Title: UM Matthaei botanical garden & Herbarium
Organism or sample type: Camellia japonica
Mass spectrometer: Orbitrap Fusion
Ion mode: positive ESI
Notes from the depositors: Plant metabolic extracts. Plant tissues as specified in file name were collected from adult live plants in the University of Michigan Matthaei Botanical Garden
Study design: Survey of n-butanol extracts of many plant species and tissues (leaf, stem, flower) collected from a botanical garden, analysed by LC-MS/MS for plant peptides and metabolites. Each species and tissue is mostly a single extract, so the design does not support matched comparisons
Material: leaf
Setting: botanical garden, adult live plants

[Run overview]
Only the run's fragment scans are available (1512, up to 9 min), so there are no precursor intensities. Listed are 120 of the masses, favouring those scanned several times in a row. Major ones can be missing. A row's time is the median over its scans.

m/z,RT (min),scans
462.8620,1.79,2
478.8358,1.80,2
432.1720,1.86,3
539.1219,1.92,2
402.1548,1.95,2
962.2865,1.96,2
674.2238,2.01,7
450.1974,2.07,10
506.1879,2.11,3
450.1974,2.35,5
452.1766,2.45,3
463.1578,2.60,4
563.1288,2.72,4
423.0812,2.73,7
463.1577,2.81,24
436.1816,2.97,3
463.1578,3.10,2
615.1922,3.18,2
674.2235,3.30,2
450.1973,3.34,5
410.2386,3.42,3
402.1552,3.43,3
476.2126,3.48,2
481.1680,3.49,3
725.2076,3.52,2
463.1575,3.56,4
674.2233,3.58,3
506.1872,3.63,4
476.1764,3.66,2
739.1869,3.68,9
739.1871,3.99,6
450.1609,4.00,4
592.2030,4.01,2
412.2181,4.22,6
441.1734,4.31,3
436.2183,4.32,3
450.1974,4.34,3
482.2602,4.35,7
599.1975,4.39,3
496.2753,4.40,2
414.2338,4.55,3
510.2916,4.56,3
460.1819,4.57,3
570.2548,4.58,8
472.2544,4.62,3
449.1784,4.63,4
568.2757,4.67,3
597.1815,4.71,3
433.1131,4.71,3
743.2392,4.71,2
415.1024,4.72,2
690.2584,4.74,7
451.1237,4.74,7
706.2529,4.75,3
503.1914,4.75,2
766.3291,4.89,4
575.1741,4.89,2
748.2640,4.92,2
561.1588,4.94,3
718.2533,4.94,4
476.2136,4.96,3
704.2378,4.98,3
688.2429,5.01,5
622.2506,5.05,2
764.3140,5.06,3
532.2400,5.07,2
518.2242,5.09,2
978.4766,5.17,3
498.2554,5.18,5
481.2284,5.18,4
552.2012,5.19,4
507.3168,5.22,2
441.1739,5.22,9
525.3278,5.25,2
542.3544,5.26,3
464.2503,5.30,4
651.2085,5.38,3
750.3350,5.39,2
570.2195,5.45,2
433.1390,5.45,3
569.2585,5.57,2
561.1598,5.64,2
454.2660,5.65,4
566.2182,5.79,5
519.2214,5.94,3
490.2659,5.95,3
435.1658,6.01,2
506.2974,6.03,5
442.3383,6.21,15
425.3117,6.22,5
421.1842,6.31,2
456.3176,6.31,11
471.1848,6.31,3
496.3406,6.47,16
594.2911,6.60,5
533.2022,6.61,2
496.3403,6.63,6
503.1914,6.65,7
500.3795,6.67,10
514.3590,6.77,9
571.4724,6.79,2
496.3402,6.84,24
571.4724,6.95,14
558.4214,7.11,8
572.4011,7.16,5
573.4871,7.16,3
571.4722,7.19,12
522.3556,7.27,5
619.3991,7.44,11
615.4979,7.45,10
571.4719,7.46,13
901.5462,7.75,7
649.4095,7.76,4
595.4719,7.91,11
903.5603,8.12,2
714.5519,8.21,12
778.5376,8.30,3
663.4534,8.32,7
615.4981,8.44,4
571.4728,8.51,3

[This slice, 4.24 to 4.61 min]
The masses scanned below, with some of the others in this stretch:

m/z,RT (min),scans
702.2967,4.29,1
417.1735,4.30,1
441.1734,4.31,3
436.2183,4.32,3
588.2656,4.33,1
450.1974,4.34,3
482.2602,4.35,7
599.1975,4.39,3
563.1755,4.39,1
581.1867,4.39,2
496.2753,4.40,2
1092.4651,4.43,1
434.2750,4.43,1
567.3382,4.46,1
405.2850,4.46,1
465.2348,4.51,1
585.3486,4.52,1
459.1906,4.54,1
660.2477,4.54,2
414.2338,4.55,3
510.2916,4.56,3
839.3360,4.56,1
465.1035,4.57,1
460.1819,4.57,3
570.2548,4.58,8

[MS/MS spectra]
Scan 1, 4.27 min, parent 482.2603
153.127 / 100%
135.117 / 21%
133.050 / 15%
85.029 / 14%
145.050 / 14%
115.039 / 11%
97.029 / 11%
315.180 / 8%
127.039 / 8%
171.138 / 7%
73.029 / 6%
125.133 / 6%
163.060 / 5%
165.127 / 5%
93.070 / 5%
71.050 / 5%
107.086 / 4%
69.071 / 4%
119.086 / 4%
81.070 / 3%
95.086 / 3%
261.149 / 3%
Ion C21H40NO11+, likely [M+NH4]+ of C21H36O11; structure open. Confidence 0.94.
Chance of each structure for C21H36O11 [M+NH4]+:
- C=CC1(C)CCC(C(C)(C)OC2OC(COC3OCC(O)(CO)C3O)C(O)C(O)C2O)O1, p=0.13
- CC1(C)C2CCC(O)(COC3OC(COC4OCC(O)(CO)C4O)C(O)C(O)C3O)C1C2, p=0.04
- CC1(C)OC2(C)CCC1CC2OC1OC(COC2OCC(O)(CO)C2O)C(O)C(O)C1O, p=0.04
- Linalool oxide D 3-[apiosyl-(1->6)-glucoside], C=CC1(C)CCC(OC2OC(COC3OCC(O)(CO)C3O)C(O)C(O)C2O)C(C)(C)O1, p=0.04
- other, p=0.75
Assigned peaks:
- 71.050 C4H7O+
- 73.029 C3H5O2+
- 85.029 C4H5O2+
- 93.070 C7H9+
- 97.029 C5H5O2+
- 107.086 C8H11+
- 115.039 C5H7O3+
- 125.133 C9H17+
- 127.039 C6H7O3+
- 133.050 C5H9O4+
- 135.117 C10H15+
- 145.050 C6H9O4+
- 153.127 C10H17O+
- 163.060 C6H11O5+
- 165.127 C11H17O+
- 171.138 C10H19O2+
- 315.180 C16H27O6+ (loss of C5H13NO5)

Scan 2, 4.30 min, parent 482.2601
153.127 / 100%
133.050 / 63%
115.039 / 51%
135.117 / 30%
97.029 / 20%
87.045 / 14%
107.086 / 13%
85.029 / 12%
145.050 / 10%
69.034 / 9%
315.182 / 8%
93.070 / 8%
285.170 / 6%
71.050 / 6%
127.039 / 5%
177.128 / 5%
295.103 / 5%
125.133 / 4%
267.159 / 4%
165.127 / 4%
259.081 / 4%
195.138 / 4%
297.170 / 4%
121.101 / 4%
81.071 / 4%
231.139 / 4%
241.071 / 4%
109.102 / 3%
Ion C21H40NO11+, likely [M+NH4]+ of C21H36O11; structure open. Confidence 0.99.
Assigned peaks:
- 69.034 C4H5O+
- 71.050 C4H7O+
- 85.029 C4H5O2+
- 87.045 C4H7O2+
- 93.070 C7H9+
- 97.029 C5H5O2+
- 107.086 C8H11+
- 115.039 C5H7O3+
- 125.133 C9H17+
- 127.039 C6H7O3+
- 133.050 C5H9O4+
- 135.117 C10H15+
- 145.050 C6H9O4+
- 153.127 C10H17O+
- 165.127 C11H17O+
- 177.128 C12H17O+
- 259.081 C11H15O7+
- 285.170 C15H25O5+ (loss of C6H15NO6)
- 295.103 C11H19O9+ (loss of C10H21NO2)
- 315.182 C16H27O6+ (loss of C5H13NO5)

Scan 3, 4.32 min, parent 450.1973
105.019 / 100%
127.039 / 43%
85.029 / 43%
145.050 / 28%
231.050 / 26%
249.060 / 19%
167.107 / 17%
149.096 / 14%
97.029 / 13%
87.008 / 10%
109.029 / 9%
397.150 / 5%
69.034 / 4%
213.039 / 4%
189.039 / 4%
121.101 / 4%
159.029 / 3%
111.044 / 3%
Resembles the [M+NH4]+ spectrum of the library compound (Cc1cc(OC2OC(COC(=O)CC(=O)O)C(O)C(O)C2O)c(C(C)C)cc1O, m/z 432.1864); the precursor differs by +H2O. That gives C19H32NO11+. The formula is firmer than the structure.
Assigned peaks:
- 69.034 C4H5O+
- 85.029 C4H5O2+
- 87.008 C3H3O3+
- 97.029 C5H5O2+
- 105.019 C3H5O4+
- 109.029 C6H5O2+
- 127.039 C6H7O3+
- 145.050 C6H9O4+
- 149.096 C10H13O+
- 159.029 C6H7O5+
- 167.107 C10H15O2+
- 189.039 C7H9O6+
- 213.039 C9H9O6+
- 231.050 C9H11O7+
- 249.060 C9H13O8+

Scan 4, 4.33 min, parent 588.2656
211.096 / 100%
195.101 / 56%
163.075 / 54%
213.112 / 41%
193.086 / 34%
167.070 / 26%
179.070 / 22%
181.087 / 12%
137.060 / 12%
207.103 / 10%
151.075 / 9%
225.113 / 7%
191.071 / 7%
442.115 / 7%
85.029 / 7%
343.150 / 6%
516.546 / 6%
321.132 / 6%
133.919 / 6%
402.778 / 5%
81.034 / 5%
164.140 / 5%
[M+NH4]+ of C27H38O13; a weak lead is COc1cc(C(O)C(CO)Oc2c(OC)cc(CCCO)cc2OC)ccc1OC1OC(CO)C(O)C(O)C1O or something close to it. Confidence 0.51. Likely class: Lignan glycosides.
Assigned peaks:
- 81.034 C5H5O+
- 85.029 C4H5O2+
- 137.060 C8H9O2+
- 151.075 C9H11O2+
- 163.075 C10H11O2+
- 167.070 C9H11O3+
- 179.070 C10H11O3+
- 181.087 C10H13O3+
- 191.071 C11H11O3+
- 193.086 C11H13O3+
- 195.101 C11H15O3+
- 211.096 C11H15O4+
- 213.112 C11H17O4+
- 225.113 C12H17O4+
- 321.132 C17H21O6+

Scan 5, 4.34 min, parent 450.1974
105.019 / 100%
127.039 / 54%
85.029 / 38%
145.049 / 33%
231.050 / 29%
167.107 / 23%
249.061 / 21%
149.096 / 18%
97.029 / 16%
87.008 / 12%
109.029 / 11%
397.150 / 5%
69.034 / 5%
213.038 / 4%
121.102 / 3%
Ion C19H32NO11+, likely [M+NH4]+ of C19H28O11; structure open. Confidence 0.99.
Assigned peaks:
- 69.034 C4H5O+
- 85.029 C4H5O2+
- 87.008 C3H3O3+
- 97.029 C5H5O2+
- 105.019 C3H5O4+
- 109.029 C6H5O2+
- 127.039 C6H7O3+
- 145.049 C6H9O4+
- 149.096 C10H13O+
- 167.107 C10H15O2+
- 231.050 C9H11O7+
- 249.061 C9H13O8+
- 397.150 C19H25O9+ (loss of 2 H2O + NH3)

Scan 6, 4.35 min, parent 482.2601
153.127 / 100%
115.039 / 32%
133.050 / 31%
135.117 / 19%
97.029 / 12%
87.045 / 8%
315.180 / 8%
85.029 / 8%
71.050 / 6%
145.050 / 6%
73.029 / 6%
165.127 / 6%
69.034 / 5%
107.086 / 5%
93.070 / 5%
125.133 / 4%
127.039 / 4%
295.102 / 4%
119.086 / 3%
Ion C21H40NO11+, likely [M+NH4]+ of C21H36O11; structure open. Confidence 0.96.
Chance of each structure for C21H36O11 [M+NH4]+:
- C=CC1(C)CCC(C(C)(C)OC2OC(COC3OCC(O)(CO)C3O)C(O)C(O)C2O)O1, p=0.13
- CC1(C)C2CCC(O)(COC3OC(COC4OCC(O)(CO)C4O)C(O)C(O)C3O)C1C2, p=0.04
- CC1(C)OC2(C)CCC1CC2OC1OC(COC2OCC(O)(CO)C2O)C(O)C(O)C1O, p=0.04
- Linalool oxide D 3-[apiosyl-(1->6)-glucoside], C=CC1(C)CCC(OC2OC(COC3OCC(O)(CO)C3O)C(O)C(O)C2O)C(C)(C)O1, p=0.04
- other, p=0.75
Assigned peaks:
- 69.034 C4H5O+
- 71.050 C4H7O+
- 73.029 C3H5O2+
- 85.029 C4H5O2+
- 87.045 C4H7O2+
- 93.070 C7H9+
- 97.029 C5H5O2+
- 107.086 C8H11+
- 115.039 C5H7O3+
- 125.133 C9H17+
- 127.039 C6H7O3+
- 133.050 C5H9O4+
- 135.117 C10H15+
- 145.050 C6H9O4+
- 153.127 C10H17O+
- 165.127 C11H17O+
- 315.180 C16H27O6+ (loss of C5H13NO5)

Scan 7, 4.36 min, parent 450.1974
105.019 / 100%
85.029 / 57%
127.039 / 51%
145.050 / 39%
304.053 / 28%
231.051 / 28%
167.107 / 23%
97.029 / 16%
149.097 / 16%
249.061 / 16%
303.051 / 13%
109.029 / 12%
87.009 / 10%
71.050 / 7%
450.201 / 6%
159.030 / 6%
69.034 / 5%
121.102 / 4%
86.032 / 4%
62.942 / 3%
Ion C19H32NO11+, likely [M+NH4]+ of C19H28O11; structure open. Confidence 0.99.
Assigned peaks:
- 69.034 C4H5O+
- 71.050 C4H7O+
- 85.029 C4H5O2+
- 87.009 C3H3O3+
- 97.029 C5H5O2+
- 105.019 C3H5O4+
- 109.029 C6H5O2+
- 121.102 C9H13+
- 127.039 C6H7O3+
- 145.050 C6H9O4+
- 149.097 C10H13O+
- 167.107 C10H15O2+
- 231.051 C9H11O7+
- 249.061 C9H13O8+
- 450.201 C19H32NO11+ precursor

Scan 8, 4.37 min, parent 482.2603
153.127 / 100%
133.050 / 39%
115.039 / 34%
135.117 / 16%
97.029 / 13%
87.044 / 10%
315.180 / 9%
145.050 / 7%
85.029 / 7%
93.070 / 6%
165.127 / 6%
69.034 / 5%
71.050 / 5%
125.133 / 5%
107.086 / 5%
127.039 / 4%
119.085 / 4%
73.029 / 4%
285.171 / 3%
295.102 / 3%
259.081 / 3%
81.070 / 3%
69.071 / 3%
Ion C21H40NO11+, likely [M+NH4]+ of C21H36O11; structure open. Confidence 0.95.
Chance of each structure for C21H36O11 [M+NH4]+:
- C=CC1(C)CCC(C(C)(C)OC2OC(COC3OCC(O)(CO)C3O)C(O)C(O)C2O)O1, p=0.13
- CC1(C)C2CCC(O)(COC3OC(COC4OCC(O)(CO)C4O)C(O)C(O)C3O)C1C2, p=0.04
- CC1(C)OC2(C)CCC1CC2OC1OC(COC2OCC(O)(CO)C2O)C(O)C(O)C1O, p=0.04
- Linalool oxide D 3-[apiosyl-(1->6)-glucoside], C=CC1(C)CCC(OC2OC(COC3OCC(O)(CO)C3O)C(O)C(O)C2O)C(C)(C)O1, p=0.04
- other, p=0.75
Assigned peaks:
- 69.034 C4H5O+
- 71.050 C4H7O+
- 85.029 C4H5O2+
- 87.044 C4H7O2+
- 93.070 C7H9+
- 97.029 C5H5O2+
- 107.086 C8H11+
- 115.039 C5H7O3+
- 125.133 C9H17+
- 127.039 C6H7O3+
- 133.050 C5H9O4+
- 135.117 C10H15+
- 145.050 C6H9O4+
- 153.127 C10H17O+
- 165.127 C11H17O+
- 315.180 C16H27O6+ (loss of C5H13NO5)

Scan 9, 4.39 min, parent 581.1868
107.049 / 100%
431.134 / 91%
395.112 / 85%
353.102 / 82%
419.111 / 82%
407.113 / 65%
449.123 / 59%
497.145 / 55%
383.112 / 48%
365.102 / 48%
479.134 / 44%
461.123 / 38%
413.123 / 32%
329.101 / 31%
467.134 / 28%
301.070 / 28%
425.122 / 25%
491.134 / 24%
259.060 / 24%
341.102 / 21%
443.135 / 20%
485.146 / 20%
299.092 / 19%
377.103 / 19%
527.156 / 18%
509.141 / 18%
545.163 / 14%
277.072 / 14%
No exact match. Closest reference: 1-[2,4,6-Trihydroxy-3,5-bis(beta-D-glucopyranosyl)phenyl]-3-phenyl-1-propanone, O=C(CCc1ccccc1)c1c(O)c(C2OC(CO)C(O)C(O)C2O)c(O)c(C2OC(CO)C(O)C(O)C2O)c1O ([M+H-H2O]+ 565.1916), shifted by +15.9949 (+O). Ion formula C27H33O14+. Most simply an extra oxygen (hydroxylated or oxidized form), position undetermined. The scaffold is a hypothesis.
Assigned peaks:
- 107.049 C7H7O+
- 299.092 C17H15O5+
- 329.101 C18H17O6+
- 341.102 C19H17O6+
- 353.102 C20H17O6+
- 383.112 C21H19O7+ (loss of C6H14O7)
- 413.123 C22H21O8+ (loss of C5H12O6)
- 419.111 C24H19O7+
- 431.134 C22H23O9+ (loss of C5H10O5)
- 443.135 C23H23O9+ (loss of C4H10O5)
- 449.123 C25H21O8+
- 467.134 C25H23O9+
- 479.134 C26H23O9+
- 485.146 C25H25O10+
- 491.134 C27H23O9+
- 497.145 C26H25O10+
- 527.156 C27H27O11+ (loss of 3 H2O)

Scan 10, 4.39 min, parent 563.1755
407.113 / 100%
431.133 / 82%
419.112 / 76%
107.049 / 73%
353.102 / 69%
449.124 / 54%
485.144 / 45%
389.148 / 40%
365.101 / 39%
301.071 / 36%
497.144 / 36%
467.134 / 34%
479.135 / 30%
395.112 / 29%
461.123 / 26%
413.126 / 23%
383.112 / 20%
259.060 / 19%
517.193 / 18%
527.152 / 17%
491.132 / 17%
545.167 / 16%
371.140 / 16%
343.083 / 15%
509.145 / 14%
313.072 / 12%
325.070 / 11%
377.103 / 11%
Ion formula C27H31O13+; adduct and structure open. Confidence 0.98.
Assigned peaks:
- 107.049 C7H7O+
- 259.060 C14H11O5+
- 301.071 C16H13O6+
- 325.070 C18H13O6+
- 343.083 C18H15O7+
- 353.102 C20H17O6+
- 365.101 C21H17O6+ (loss of C6H14O7)
- 383.112 C21H19O7+ (loss of C6H12O6)
- 395.112 C22H19O7+ (loss of C5H12O6)
- 419.112 C24H19O7+
- 431.133 C22H23O9+ (loss of C5H8O4)
- 449.124 C25H21O8+
- 461.123 C26H21O8+
- 467.134 C25H23O9+
- 479.135 C26H23O9+
- 485.144 C25H25O10+ (loss of C2H6O3)
- 497.144 C26H25O10+
- 509.145 C27H25O10+ (loss of 3 H2O)
- 545.167 C27H29O12+ (loss of H2O)

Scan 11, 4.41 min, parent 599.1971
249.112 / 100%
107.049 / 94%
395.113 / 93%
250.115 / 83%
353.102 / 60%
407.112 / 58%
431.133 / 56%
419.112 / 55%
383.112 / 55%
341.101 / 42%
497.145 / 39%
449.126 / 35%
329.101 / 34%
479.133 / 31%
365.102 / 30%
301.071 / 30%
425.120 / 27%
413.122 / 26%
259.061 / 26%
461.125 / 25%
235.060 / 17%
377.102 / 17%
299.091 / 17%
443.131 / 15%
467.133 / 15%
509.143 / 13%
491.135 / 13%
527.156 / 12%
[M+H]+ of C27H34O15; probably Phloretin + C-Hex, C-Hex, O=C(CCc1ccc(O)cc1)c1c(O)c(C2OC(CO)C(O)C(O)C2O)c(O)c(C2OC(CO)C(O)C(O)C2O)c1O or a near isomer. Confidence 0.84. Likely class: Linear 1,3-diarylpropanoids.
Chance of each structure for C27H34O15 [M+H]+:
- Phloretin + C-Hex, C-Hex, O=C(CCc1ccc(O)cc1)c1c(O)c(C2OC(CO)C(O)C(O)C2O)c(O)c(C2OC(CO)C(O)C(O)C2O)c1O, p=0.41
- other, p=0.59
Assigned peaks:
- 107.049 C7H7O+
- 235.060 C12H11O5+
- 249.112 C14H17O4+
- 259.061 C14H11O5+
- 299.091 C17H15O5+
- 301.071 C16H13O6+
- 329.101 C18H17O6+
- 341.101 C19H17O6+
- 419.112 C24H19O7+
- 431.133 C22H23O9+ (loss of C5H12O6)
- 467.133 C25H23O9+
- 479.133 C26H23O9+
- 497.145 C26H25O10+
- 509.143 C27H25O10+
- 527.156 C27H27O11+

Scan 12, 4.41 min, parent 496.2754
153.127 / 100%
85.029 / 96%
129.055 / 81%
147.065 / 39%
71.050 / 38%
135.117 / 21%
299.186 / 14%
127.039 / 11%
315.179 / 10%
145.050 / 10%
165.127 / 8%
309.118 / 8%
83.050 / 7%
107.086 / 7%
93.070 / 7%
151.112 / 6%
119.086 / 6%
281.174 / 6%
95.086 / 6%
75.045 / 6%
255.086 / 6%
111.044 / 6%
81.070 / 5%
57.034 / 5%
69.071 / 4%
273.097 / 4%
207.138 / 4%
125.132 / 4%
Ion C22H42NO11+, likely [M+NH4]+ of C22H38O11; structure open. Confidence 0.97.
Assigned peaks:
- 57.034 C3H5O+
- 69.071 C5H9+
- 71.050 C4H7O+
- 75.045 C3H7O2+
- 81.070 C6H9+
- 83.050 C5H7O+
- 85.029 C4H5O2+
- 93.070 C7H9+
- 95.086 C7H11+
- 107.086 C8H11+
- 111.044 C6H7O2+
- 119.086 C9H11+
- 125.132 C9H17+
- 127.039 C6H7O3+
- 129.055 C6H9O3+
- 135.117 C10H15+
- 145.050 C6H9O4+
- 147.065 C6H11O4+
- 151.112 C10H15O+
- 153.127 C10H17O+
- 165.127 C11H17O+
- 207.138 C13H19O2+
- 255.086 C12H15O6+
- 299.186 C16H27O5+ (loss of C6H15NO6)
- 309.118 C12H21O9+ (loss of C10H21NO2)
- 315.179 C16H27O6+ (loss of C6H15NO5)

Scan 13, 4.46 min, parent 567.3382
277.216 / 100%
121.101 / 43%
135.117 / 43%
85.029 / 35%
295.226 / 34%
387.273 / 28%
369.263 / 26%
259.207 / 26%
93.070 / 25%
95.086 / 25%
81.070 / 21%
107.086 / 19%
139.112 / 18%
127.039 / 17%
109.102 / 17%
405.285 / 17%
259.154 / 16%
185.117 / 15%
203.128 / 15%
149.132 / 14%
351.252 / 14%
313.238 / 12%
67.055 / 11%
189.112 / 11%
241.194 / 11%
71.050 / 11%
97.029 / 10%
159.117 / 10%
Neutral losses: C6H10O5 to 405.285, C6H12O6 to 387.273. Formula candidates: C27H51O12+ 0.84. Top candidate: [M+H]+ of C27H50O12. Under C27H51O12+: peaks explained: 405.285 C21H41O7+, 387.273 C21H39O6+, 369.263 C21H37O5+, 313.238 C18H33O4+, 295.226 C18H31O3+, 277.216 C18H29O2+, 259.207 C18H27O+, 259.154 C13H23O5+, 241.194 C18H25+, 203.128 C10H19O4+, 189.112 C9H17O4+, 185.117 C10H17O3+, 159.117 C12H15+, 149.132 C11H17+, 139.112 C9H15O+, 135.117 C10H15+, 127.039 C6H7O3+, 121.101 C9H13+, 109.102 C8H13+, 107.086 C8H11+, 97.029 C5H5O2+, 95.086 C7H11+, 93.070 C7H9+, 85.029 C4H5O2+, 81.070 C6H9+, 71.050 C4H7O+, 67.055 C5H7+.

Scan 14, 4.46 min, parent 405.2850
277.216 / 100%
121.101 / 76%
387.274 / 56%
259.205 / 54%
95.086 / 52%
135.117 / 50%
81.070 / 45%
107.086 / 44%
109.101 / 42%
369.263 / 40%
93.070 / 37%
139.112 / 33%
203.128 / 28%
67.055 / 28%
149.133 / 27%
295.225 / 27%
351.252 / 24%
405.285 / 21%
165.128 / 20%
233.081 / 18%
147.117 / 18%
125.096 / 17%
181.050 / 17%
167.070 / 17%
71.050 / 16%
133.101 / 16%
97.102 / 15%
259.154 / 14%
Ion formula C21H41O7+; adduct and structure open. Confidence 0.99. Likely class: Fatty Acyls.
Assigned peaks:
- 67.055 C5H7+
- 71.050 C4H7O+
- 81.070 C6H9+
- 93.070 C7H9+
- 95.086 C7H11+
- 97.102 C7H13+
- 107.086 C8H11+
- 109.101 C8H13+
- 121.101 C9H13+
- 125.096 C8H13O+
- 133.101 C10H13+
- 135.117 C10H15+
- 139.112 C9H15O+
- 147.117 C11H15+
- 149.133 C11H17+
- 165.128 C11H17O+
- 167.070 C9H11O3+
- 181.050 C9H9O4+
- 203.128 C10H19O4+
- 259.154 C13H23O5+ (loss of C8H18O2)
- 259.205 C18H27O+
- 277.216 C18H29O2+
- 351.252 C21H35O4+ (loss of 3 H2O)
- 369.263 C21H37O5+ (loss of 2 H2O)
- 387.274 C21H39O6+ (loss of H2O)
- 405.285 C21H41O7+ precursor

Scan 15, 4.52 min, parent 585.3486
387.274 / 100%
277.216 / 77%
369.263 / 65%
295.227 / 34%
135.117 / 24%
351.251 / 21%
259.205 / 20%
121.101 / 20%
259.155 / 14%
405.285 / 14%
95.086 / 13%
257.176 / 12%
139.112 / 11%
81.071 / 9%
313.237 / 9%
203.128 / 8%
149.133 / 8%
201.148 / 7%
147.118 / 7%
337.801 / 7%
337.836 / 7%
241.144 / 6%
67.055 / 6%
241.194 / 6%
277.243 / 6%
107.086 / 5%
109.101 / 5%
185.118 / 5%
Neutral losses: C6H12O6 to 405.285. Small ions: 149.133 C11H17+, 139.112 C9H15O+, 135.117 C10H15+, 121.101 C9H13+, 109.101 C8H13+, 107.086 C8H11+, 95.086 C7H11+, 81.071 C6H9+.

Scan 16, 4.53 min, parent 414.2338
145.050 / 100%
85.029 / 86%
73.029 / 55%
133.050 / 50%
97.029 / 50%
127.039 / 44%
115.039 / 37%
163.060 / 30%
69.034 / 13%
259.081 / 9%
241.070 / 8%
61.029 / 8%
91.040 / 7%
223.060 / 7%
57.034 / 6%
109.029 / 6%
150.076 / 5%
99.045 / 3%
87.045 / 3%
[M+NH4]+ of C17H32O10; a weak lead is hexyl 6-O-pentopyranosylhexopyranoside, CCCCCCOC1OC(COC2OCC(O)C(O)C2O)C(O)C(O)C1O or something close to it. Confidence 0.53. Likely class: Fatty Acyls.
Chance of each structure for C17H32O10 [M+NH4]+:
- hexyl 6-O-pentopyranosylhexopyranoside, CCCCCCOC1OC(COC2OCC(O)C(O)C2O)C(O)C(O)C1O, p=0.42
- 1-Hexanol arabinosylglucoside, CCCCCCOC1OC(COC2OC(CO)C(O)C2O)C(O)C(O)C1O, p=0.09
- other, p=0.49
Assigned peaks:
- 57.034 C3H5O+
- 61.029 C2H5O2+
- 69.034 C4H5O+
- 73.029 C3H5O2+
- 85.029 C4H5O2+
- 91.040 C3H7O3+
- 97.029 C5H5O2+
- 109.029 C6H5O2+
- 115.039 C5H7O3+
- 127.039 C6H7O3+
- 133.050 C5H9O4+
- 145.050 C6H9O4+
- 150.076 C5H12NO4+
- 163.060 C6H11O5+
- 223.060 C11H11O5+

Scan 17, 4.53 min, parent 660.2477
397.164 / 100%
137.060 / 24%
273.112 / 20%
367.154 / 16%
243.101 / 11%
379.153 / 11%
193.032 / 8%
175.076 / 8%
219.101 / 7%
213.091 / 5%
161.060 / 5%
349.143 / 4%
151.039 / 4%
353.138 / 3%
Formula candidates: C33H42NO11S+ 0.17.

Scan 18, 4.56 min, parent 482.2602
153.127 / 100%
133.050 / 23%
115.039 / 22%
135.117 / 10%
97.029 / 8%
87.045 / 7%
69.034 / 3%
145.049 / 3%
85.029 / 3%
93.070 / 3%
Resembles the [M+NH4]+ spectrum of a known compound (CC(O)C=CC1C(C)CC(OC2OC(COC3OCC(O)(CO)C3O)C(O)C(O)C2O)CC1(C)C, m/z 524.3065); the precursor differs by -C3H6. So [M+NH4]+ of C21H36O11. The formula is firmer than the structure.
Assigned peaks:
- 69.034 C4H5O+
- 85.029 C4H5O2+
- 87.045 C4H7O2+
- 93.070 C7H9+
- 97.029 C5H5O2+
- 115.039 C5H7O3+
- 133.050 C5H9O4+
- 135.117 C10H15+
- 145.049 C6H9O4+
- 153.127 C10H17O+

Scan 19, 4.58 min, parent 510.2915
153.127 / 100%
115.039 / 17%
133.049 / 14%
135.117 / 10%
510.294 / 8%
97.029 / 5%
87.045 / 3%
Tentative composition C23H44NO11+. Confidence 0.61.
Assigned peaks:
- 97.029 C5H5O2+
- 115.039 C5H7O3+
- 133.049 C5H9O4+
- 135.117 C10H15+
- 153.127 C10H17O+
- 510.294 C23H44NO11+ precursor

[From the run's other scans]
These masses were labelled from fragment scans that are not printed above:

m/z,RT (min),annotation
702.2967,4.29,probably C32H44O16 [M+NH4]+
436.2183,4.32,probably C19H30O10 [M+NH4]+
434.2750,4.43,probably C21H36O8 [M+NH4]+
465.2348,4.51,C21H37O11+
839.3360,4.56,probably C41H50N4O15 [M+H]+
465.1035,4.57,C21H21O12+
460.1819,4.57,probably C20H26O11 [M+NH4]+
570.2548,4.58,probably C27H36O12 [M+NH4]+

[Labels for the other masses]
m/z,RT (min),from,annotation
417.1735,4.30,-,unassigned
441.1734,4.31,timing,probably [M+Na]+ of the molecule that gives 436.2183 (C19H30O10)
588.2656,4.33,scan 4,"tentatively COc1cc(C(O)C(CO)Oc2c(OC)cc(CCCO)cc2OC)ccc1OC1OC(CO)C(O)C(O)C1O or an isomer, C27H38O13 [M+NH4]+"
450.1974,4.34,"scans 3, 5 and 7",probably C19H28O11 [M+NH4]+
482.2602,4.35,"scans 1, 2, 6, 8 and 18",probably C21H36O11 [M+NH4]+
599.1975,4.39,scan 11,"likely Phloretin + C-Hex, C-Hex or an isomer, C27H34O15 [M+H]+"
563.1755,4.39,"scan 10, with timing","probably [M+H-2H2O]+ of the molecule that gives 599.1975 (likely Phloretin + C-Hex, C-Hex or an isomer)"
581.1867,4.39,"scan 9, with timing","probably [M+H-H2O]+ of the molecule that gives 599.1975 (likely Phloretin + C-Hex, C-Hex or an isomer)"
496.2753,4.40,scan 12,probably C22H38O11 [M+NH4]+
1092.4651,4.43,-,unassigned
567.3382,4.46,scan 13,unassigned
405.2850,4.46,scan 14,C21H41O7+
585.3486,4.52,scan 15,unassigned
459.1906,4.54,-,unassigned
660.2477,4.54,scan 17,unassigned
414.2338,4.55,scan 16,"tentatively hexyl 6-O-pentopyranosylhexopyranoside or an isomer, C17H32O10 [M+NH4]+"
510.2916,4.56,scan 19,tentatively C23H44NO11+

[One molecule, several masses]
- At 4.32 min, 2 masses probably come from one molecule, C19H30O10: 436.2183 [M+NH4]+ and 441.1734 [M+Na]+.
- At 4.39 min, 3 masses probably come from one molecule, likely Phloretin + C-Hex, C-Hex or an isomer (C27H34O15): 599.1975 [M+H]+, 581.1867 [M+H-H2O]+ and 563.1755 [M+H-2H2O]+.